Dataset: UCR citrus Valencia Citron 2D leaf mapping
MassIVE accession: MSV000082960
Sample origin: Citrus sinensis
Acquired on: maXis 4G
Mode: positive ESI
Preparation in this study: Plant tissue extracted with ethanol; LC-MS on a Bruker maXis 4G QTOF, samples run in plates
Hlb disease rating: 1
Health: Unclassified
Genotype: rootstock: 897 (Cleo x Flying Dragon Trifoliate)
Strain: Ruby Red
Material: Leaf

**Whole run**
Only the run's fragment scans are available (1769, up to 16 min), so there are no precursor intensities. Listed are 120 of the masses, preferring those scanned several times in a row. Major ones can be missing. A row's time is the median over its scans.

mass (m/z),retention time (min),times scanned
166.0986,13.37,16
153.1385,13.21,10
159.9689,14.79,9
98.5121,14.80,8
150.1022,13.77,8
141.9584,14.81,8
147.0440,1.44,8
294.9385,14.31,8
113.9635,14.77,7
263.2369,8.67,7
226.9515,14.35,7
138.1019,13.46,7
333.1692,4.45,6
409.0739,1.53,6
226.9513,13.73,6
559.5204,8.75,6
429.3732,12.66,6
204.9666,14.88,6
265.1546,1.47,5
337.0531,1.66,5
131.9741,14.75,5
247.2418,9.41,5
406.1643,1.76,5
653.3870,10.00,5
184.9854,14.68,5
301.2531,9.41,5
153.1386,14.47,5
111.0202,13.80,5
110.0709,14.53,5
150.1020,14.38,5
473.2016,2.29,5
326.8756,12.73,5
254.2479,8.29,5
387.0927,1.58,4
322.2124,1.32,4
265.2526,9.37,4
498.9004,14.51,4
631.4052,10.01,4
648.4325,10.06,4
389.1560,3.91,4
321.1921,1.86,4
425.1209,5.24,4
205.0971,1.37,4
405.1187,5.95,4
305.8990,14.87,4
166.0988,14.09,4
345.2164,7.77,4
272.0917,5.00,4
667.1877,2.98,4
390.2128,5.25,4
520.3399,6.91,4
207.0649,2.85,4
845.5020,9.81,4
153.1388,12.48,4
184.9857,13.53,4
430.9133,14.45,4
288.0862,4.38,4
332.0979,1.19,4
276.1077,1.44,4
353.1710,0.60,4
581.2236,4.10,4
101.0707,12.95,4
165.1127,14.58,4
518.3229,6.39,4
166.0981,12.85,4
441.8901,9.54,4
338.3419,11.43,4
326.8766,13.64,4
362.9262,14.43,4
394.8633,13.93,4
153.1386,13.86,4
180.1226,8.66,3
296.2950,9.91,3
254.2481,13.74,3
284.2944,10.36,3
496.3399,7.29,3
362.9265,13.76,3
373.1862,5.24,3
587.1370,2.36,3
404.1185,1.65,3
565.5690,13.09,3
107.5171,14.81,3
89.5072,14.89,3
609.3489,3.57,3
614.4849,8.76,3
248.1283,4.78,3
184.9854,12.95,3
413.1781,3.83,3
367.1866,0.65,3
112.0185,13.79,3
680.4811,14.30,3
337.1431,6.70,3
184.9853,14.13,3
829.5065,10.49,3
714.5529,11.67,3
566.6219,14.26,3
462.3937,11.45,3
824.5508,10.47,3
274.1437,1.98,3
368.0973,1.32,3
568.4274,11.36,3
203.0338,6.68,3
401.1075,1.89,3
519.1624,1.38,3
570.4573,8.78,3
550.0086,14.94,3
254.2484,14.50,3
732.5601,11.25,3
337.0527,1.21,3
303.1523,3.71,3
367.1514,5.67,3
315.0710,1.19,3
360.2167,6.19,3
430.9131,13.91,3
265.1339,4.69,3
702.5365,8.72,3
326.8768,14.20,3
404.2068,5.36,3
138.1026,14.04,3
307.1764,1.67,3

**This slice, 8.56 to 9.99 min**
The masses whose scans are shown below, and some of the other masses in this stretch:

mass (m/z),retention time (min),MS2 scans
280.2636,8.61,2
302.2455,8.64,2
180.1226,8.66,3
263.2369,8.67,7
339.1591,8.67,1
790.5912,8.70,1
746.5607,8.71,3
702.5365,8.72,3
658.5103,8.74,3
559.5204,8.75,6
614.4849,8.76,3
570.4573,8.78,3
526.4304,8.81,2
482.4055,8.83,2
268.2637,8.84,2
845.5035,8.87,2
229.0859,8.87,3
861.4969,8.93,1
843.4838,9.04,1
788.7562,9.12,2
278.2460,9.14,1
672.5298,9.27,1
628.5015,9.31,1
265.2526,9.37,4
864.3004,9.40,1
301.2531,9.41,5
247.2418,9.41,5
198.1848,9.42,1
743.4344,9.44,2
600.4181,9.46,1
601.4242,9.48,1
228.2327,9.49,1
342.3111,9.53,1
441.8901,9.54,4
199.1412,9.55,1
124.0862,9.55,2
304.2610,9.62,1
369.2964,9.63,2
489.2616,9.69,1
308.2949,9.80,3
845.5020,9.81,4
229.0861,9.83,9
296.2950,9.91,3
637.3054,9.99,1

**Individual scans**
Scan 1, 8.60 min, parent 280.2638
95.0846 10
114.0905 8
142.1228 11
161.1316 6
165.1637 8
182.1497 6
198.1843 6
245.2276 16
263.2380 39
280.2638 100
A weak lead: FA 18:2 amide, C18H33NO, [M+H]+.
Fragment ions:
- 280.2638: precursor
- 263.2380: C18H31O+ (loss of NH3)
- 245.2276: C18H29+ (loss of H2O + NH3)
- 198.1843: C12H24NO+ (loss of C6H10)
- 165.1637: C12H21+ (loss of C6H13NO)
- 142.1228: C8H16NO+ (loss of C10H18)
- 114.0905: C6H12NO+ (loss of C12H22)
- 95.0846: C7H11+ (loss of C11H23NO)

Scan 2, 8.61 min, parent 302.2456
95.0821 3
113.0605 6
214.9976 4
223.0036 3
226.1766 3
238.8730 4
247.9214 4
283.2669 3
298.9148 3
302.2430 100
Elutes with scan 1, and the two masses fit one molecule, C18H33NO, as [M+H]+ there and [M+Na]+ here. So this ion is probably C18H33NNaO+.

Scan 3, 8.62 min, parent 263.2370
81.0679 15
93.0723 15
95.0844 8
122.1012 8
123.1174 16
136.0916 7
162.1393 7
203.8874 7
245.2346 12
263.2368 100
Elutes with scan 1, and the two masses fit one molecule, C18H33NO, as [M+H]+ there and [M+H-NH3]+ here. So this ion is probably C18H31O+.

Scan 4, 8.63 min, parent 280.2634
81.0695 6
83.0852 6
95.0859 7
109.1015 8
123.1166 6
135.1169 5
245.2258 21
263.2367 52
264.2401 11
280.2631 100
Ion formula probably C18H34NO+.
Fragment ions:
- 280.2631: precursor
- 263.2367: C18H31O+ (loss of NH3)
- 245.2258: C18H29+ (loss of H2O + NH3)
- 135.1169: C10H15+ (loss of C8H19NO)
- 123.1166: C9H15+ (loss of C9H19NO)
- 109.1015: C8H13+ (loss of C10H21NO)
- 95.0859: C7H11+ (loss of C11H23NO)
- 83.0852: C6H11+ (loss of C12H23NO)
- 81.0695: C6H9+ (loss of C12H25NO)

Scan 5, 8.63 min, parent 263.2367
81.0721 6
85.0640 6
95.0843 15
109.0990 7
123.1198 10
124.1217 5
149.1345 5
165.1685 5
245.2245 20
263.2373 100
Comes out with scan 1, and together they fit one molecule, C18H33NO, as [M+H]+ there and [M+H-NH3]+ here. So this ion is probably C18H31O+.

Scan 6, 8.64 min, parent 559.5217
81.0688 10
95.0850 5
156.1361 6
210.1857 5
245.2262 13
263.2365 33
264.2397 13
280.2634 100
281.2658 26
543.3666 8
A weak lead: FA 18:2 amide, C18H33NO, [2M+H]+. This ion alone may not settle the call.
Fragment ions:
- 280.2634: C18H34NO+
- 263.2365: C18H31O+
- 245.2262: C18H29+
- 210.1857: C13H24NO+
- 95.0850: C7H11+
- 81.0688: C6H9+

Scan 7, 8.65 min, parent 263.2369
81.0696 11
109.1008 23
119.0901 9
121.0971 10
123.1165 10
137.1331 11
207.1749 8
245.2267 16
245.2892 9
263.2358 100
Appears at about the same time as scan 1, and the two masses fit one molecule, C18H33NO, as [M+H]+ there and [M+H-NH3]+ here. That would make the ion C18H31O+.

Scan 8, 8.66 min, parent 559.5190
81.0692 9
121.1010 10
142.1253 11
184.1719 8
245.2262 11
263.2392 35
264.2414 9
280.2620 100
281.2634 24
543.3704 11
A weak lead: FA 18:2 amide, C18H33NO, [2M+H]+. This ion alone may not settle the call.
Fragment ions:
- 280.2620: C18H34NO+
- 245.2262: C18H29+
- 121.1010: C9H13+
- 81.0692: C6H9+

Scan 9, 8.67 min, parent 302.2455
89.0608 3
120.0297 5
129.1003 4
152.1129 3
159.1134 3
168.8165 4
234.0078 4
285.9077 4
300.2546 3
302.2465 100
Appears at about the same time as scan 1, and together they fit one molecule, C18H33NO, as [M+H]+ there and [M+Na]+ here. So this ion is probably C18H33NNaO+.

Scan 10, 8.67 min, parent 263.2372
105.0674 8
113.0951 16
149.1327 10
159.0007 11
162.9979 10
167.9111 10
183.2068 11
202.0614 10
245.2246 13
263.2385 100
Appears at about the same time as scan 1, and the two masses fit one molecule, C18H33NO, as [M+H]+ there and [M+H-NH3]+ here. The ion is then C18H31O+.

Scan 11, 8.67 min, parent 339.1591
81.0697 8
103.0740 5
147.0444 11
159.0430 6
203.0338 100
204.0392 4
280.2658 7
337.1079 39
[M+H]+ of C21H22O4; a weak lead is Bergamottin, CC(C)=CCCC(C)=CCOc1c2ccoc2cc2oc(=O)ccc12 or something close to it. Class: Coumarins and derivatives.
Fragment ions:
- 203.0338: C11H7O4+ (loss of C10H16)
- 159.0430: C10H7O2+ (loss of C11H16O2)
- 147.0444: C9H7O2+ (loss of C12H16O2)
- 103.0740: C5H11O2+
- 81.0697: C6H9+
Structure candidates for C21H22O4 [M+H]+, most likely first:
- Bergamottin, CC(C)=CCCC(C)=CCOc1c2ccoc2cc2oc(=O)ccc12, p=19%
- C=CC(C)(CCC=C(C)C)Oc1c2ccoc2cc2oc(=O)ccc12, p=14%
- CC(C)=CCCC(C)=CCOc1cc(=O)oc2cc3occc3cc12, p=13%
- 4-(2,7-dimethylocta-2,6-dienoxy)furo[3,2-g]chromen-7-one, CC(C)=CCCC=C(C)COc1c2ccoc2cc2oc(=O)ccc12, p=5%
- none of these, p=49%

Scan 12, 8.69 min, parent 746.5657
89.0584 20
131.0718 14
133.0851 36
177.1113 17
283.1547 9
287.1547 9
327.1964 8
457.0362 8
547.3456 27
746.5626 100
Ion formula probably C37H80NO13+. The call may need more than this one scan.

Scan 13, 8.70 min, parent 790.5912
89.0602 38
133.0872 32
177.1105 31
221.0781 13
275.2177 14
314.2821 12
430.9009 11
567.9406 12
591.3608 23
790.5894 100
Low-mass fragments fit 89.0602 C4H9O2+.

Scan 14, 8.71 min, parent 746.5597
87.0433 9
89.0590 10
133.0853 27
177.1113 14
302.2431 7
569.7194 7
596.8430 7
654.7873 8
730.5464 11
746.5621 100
Low-mass fragments fit 89.0590 C4H9O2+, 87.0433 C4H7O2+.

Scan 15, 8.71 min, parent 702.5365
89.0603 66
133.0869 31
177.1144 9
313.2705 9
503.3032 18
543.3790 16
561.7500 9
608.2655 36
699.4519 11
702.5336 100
Ion formula probably C35H76NO12+.
Fragment ions:
- 702.5336: precursor
- 503.3032: C22H47O12+ (loss of C13H29N)
- 313.2705: C19H37O3+
- 133.0869: C6H13O3+
- 89.0603: C4H9O2+
Structure candidates for C35H72O12 [M+NH4]+, most likely first:
- CCCCCCCCCCCCCOCCOCCOCCOCCOCCOCCOCCOCCOCCOCCOCCO, p=14%
- none of these, p=86%

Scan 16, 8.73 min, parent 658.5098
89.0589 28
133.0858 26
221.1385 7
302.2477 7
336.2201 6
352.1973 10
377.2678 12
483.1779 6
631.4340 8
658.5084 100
Ion formula probably C33H72NO11+.

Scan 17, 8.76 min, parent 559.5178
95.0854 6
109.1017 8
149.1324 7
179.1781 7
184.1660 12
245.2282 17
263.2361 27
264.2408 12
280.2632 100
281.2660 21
A weak lead: FA 18:2 amide, C18H33NO, [2M+H]+. This ion alone may not settle the call.
Fragment ions:
- 280.2632: C18H34NO+
- 263.2361: C18H31O+
- 179.1781: C13H23+
- 149.1324: C11H17+
- 109.1017: C8H13+
- 95.0854: C7H11+

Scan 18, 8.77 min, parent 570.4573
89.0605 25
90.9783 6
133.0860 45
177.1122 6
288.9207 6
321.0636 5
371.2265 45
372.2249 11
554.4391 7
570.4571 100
Ion formula probably C29H64NO9+. The call may need more than this one scan.
Fragment ions:
- 570.4571: precursor
- 372.2249: C15H34NO9+ (loss of C14H30)
- 371.2265: C16H35O9+ (loss of C13H29N)
- 177.1122: C8H17O4+
- 133.0860: C6H13O3+
- 89.0605: C4H9O2+

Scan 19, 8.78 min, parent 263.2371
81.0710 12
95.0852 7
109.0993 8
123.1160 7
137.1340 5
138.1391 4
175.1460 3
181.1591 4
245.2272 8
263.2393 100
Elutes with scan 1, and together they fit one molecule, C18H33NO, as [M+H]+ there and [M+H-NH3]+ here. Without that clue: Losses from the precursor: H2O to 245.2272. Low-mass fragments fit 95.0852 C7H11+, 81.0710 C6H9+.

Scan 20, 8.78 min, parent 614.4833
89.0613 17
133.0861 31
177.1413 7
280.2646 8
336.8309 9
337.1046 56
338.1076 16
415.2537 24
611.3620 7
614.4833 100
Ion formula probably C31H68NO10+.

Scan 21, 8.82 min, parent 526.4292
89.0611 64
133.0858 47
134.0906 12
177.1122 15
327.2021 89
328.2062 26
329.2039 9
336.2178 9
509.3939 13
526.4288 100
Ion formula probably C27H60NO8+. The call may need more than this one scan.
Fragment ions:
- 526.4288: precursor
- 327.2021: C14H31O8+ (loss of C13H29N)
Structure candidates for C27H56O8 [M+NH4]+, most likely first:
- CCCCCCCCCCCCCOCCOCCOCCOCCOCCOCCOCCO, p=10%
- CC(C)CCCCCCCCCCOCCOCCOCCOCCOCCOCCOCCO, p=7%
- none of these, p=83%

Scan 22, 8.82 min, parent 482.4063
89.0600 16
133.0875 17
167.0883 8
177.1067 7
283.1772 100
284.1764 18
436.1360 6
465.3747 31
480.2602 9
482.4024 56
Composition C25H56NO7+; not identified further. This scan alone may not settle the call.

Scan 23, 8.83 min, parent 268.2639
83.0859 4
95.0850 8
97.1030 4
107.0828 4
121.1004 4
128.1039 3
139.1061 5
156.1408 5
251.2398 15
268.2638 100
Ion formula probably C17H34NO+.

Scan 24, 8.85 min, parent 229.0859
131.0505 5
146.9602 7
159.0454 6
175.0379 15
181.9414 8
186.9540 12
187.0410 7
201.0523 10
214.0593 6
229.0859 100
Composition C14H13O3+; not identified further.

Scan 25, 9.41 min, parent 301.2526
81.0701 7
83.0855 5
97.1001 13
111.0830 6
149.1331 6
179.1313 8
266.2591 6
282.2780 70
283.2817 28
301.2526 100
Low-mass fragments fit 149.1331 C11H17+, 97.1001 C7H13+, 83.0855 C6H11+, 81.0701 C6H9+.

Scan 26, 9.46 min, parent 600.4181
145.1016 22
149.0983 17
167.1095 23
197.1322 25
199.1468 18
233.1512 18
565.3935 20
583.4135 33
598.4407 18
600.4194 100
Low-mass fragments fit 145.1016 C11H13+.

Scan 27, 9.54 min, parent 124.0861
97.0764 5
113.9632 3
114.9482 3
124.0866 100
Ion formula probably C6H10N3+. This scan alone may not settle the call.

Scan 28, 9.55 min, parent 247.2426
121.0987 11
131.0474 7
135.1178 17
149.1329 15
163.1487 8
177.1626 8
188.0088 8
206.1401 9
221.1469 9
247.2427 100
Ion formula probably C18H31+.

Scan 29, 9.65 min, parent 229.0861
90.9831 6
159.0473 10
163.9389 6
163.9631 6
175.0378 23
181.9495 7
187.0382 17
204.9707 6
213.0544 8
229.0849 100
Ion C14H13O3+, likely [M+H]+ of C14H12O3; structure open.

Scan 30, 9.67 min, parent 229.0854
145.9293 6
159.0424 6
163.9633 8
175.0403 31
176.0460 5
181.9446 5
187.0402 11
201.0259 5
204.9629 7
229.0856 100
Ion formula probably C14H13O3+.

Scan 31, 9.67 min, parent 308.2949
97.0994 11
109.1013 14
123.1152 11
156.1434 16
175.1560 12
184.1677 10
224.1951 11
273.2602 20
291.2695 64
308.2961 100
Likely the lipid FA 20:2 amide (C20H37NO, [M+H]+).

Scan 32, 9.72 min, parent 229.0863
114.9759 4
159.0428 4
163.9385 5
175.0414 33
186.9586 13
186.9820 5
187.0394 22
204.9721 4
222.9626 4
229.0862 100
Composition C14H13O3+; not identified further.

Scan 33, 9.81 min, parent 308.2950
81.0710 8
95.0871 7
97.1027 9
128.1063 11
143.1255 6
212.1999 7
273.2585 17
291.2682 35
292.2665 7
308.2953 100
Likely the lipid FA 20:2 amide (C20H37NO, [M+H]+).
Fragment ions:
- 308.2953: precursor
- 291.2682: C20H35O+ (loss of NH3)
- 273.2585: C20H33+ (loss of H2O + NH3)
- 212.1999: C13H26NO+ (loss of C7H12)
- 128.1063: C7H14NO+ (loss of C13H24)
- 81.0710: C6H9+

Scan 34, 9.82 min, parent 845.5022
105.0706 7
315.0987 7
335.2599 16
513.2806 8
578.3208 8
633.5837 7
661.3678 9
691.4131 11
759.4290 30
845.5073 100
Low-mass fragments fit 105.0706 C8H9+.

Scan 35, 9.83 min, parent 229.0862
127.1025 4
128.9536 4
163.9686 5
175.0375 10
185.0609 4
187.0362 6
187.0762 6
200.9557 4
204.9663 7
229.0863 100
Ion formula probably C14H13O3+.

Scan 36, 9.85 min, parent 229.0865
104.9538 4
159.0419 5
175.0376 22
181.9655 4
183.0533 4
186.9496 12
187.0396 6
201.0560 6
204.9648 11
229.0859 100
Ion C14H13O3+, likely [M+H]+ of C14H12O3; structure open.

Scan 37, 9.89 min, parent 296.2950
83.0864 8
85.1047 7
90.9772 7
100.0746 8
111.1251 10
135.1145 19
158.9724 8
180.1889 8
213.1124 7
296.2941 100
Ion formula probably C19H38NO+. This scan alone may not settle the call.

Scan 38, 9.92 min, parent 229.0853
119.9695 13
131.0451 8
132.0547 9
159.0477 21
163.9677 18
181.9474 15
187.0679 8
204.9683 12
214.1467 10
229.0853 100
Composition C14H13O3+; not identified further. This scan alone may not settle the call.

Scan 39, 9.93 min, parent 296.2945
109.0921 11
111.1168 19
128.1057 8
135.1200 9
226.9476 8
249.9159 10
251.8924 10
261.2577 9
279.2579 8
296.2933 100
Ion formula probably C19H38NO+.

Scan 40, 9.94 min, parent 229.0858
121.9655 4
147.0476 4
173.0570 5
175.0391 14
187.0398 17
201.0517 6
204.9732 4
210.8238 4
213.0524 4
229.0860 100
Ion C14H13O3+, likely [M+H]+ of C14H12O3; structure open.

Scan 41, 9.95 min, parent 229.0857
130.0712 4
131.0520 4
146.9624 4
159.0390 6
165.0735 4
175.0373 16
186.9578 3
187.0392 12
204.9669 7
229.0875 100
Ion formula probably C14H13O3+.

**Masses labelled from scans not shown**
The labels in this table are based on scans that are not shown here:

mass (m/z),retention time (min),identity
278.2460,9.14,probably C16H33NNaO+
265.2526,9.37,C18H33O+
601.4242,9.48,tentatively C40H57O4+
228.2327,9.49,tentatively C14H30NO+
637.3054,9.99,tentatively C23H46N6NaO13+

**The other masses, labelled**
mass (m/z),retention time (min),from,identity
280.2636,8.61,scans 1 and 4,"tentatively FA 18:2 amide, C18H33NO [M+H]+"
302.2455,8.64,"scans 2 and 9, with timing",probably [M+Na]+ of the molecule that gives 280.2636 (tentatively FA 18:2 amide)
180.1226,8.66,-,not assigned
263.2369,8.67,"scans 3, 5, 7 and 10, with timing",probably [M+H-NH3]+ of the molecule that gives 280.2636 (tentatively FA 18:2 amide)
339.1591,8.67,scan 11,"tentatively Bergamottin or an isomer, C21H22O4 [M+H]+"
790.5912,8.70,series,"probably an ethoxylated polymer, in a series 44.026 Da apart in neutral mass"
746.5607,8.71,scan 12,"tentatively C37H80NO13+, in a PEG-type series, so probably a contaminant"
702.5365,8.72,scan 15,"tentatively C35H76NO12+, in a PEG-type series, so probably a contaminant"
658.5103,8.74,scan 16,"tentatively C33H72NO11+, in a PEG-type series, so probably a contaminant"
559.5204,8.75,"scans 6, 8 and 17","tentatively FA 18:2 amide, C18H33NO [2M+H]+"
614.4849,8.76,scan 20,"tentatively C31H68NO10+, in a PEG-type series, so probably a contaminant"
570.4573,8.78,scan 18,"tentatively C29H64NO9+, in a PEG-type series, so probably a contaminant"
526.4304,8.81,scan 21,"tentatively C27H60NO8+, in a PEG-type series, so probably a contaminant"
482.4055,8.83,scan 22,"probably C25H56NO7+, in a PEG-type series, so probably a contaminant"
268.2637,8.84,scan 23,tentatively C17H34NO+
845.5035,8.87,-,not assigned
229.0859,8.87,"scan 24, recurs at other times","probably C14H13O3+ (perhaps background, or a peak's tail)"
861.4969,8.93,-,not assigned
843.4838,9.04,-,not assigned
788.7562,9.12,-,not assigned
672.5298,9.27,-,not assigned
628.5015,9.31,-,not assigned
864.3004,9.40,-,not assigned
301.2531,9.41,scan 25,not assigned
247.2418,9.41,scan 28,tentatively C18H31+
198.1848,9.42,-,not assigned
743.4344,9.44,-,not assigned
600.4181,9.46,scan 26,not assigned
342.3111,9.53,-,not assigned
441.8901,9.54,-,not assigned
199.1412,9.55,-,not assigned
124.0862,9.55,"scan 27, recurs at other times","tentatively C6H10N3+ (perhaps background, or a peak's tail)"
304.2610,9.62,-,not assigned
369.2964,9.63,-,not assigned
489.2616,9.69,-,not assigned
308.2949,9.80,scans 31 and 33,"likely FA 20:2 amide, C20H37NO [M+H]+"
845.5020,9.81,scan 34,not assigned
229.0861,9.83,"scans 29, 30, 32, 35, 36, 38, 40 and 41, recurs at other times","probably C14H12O3 [M+H]+ (perhaps background, or a peak's tail)"
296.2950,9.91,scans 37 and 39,tentatively C19H38NO+

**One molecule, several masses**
- At 8.61 min, 3 masses probably come from one molecule, tentatively FA 18:2 amide (C18H33NO): 280.2636 [M+H]+, 302.2455 [M+Na]+ and 263.2369 [M+H-NH3]+.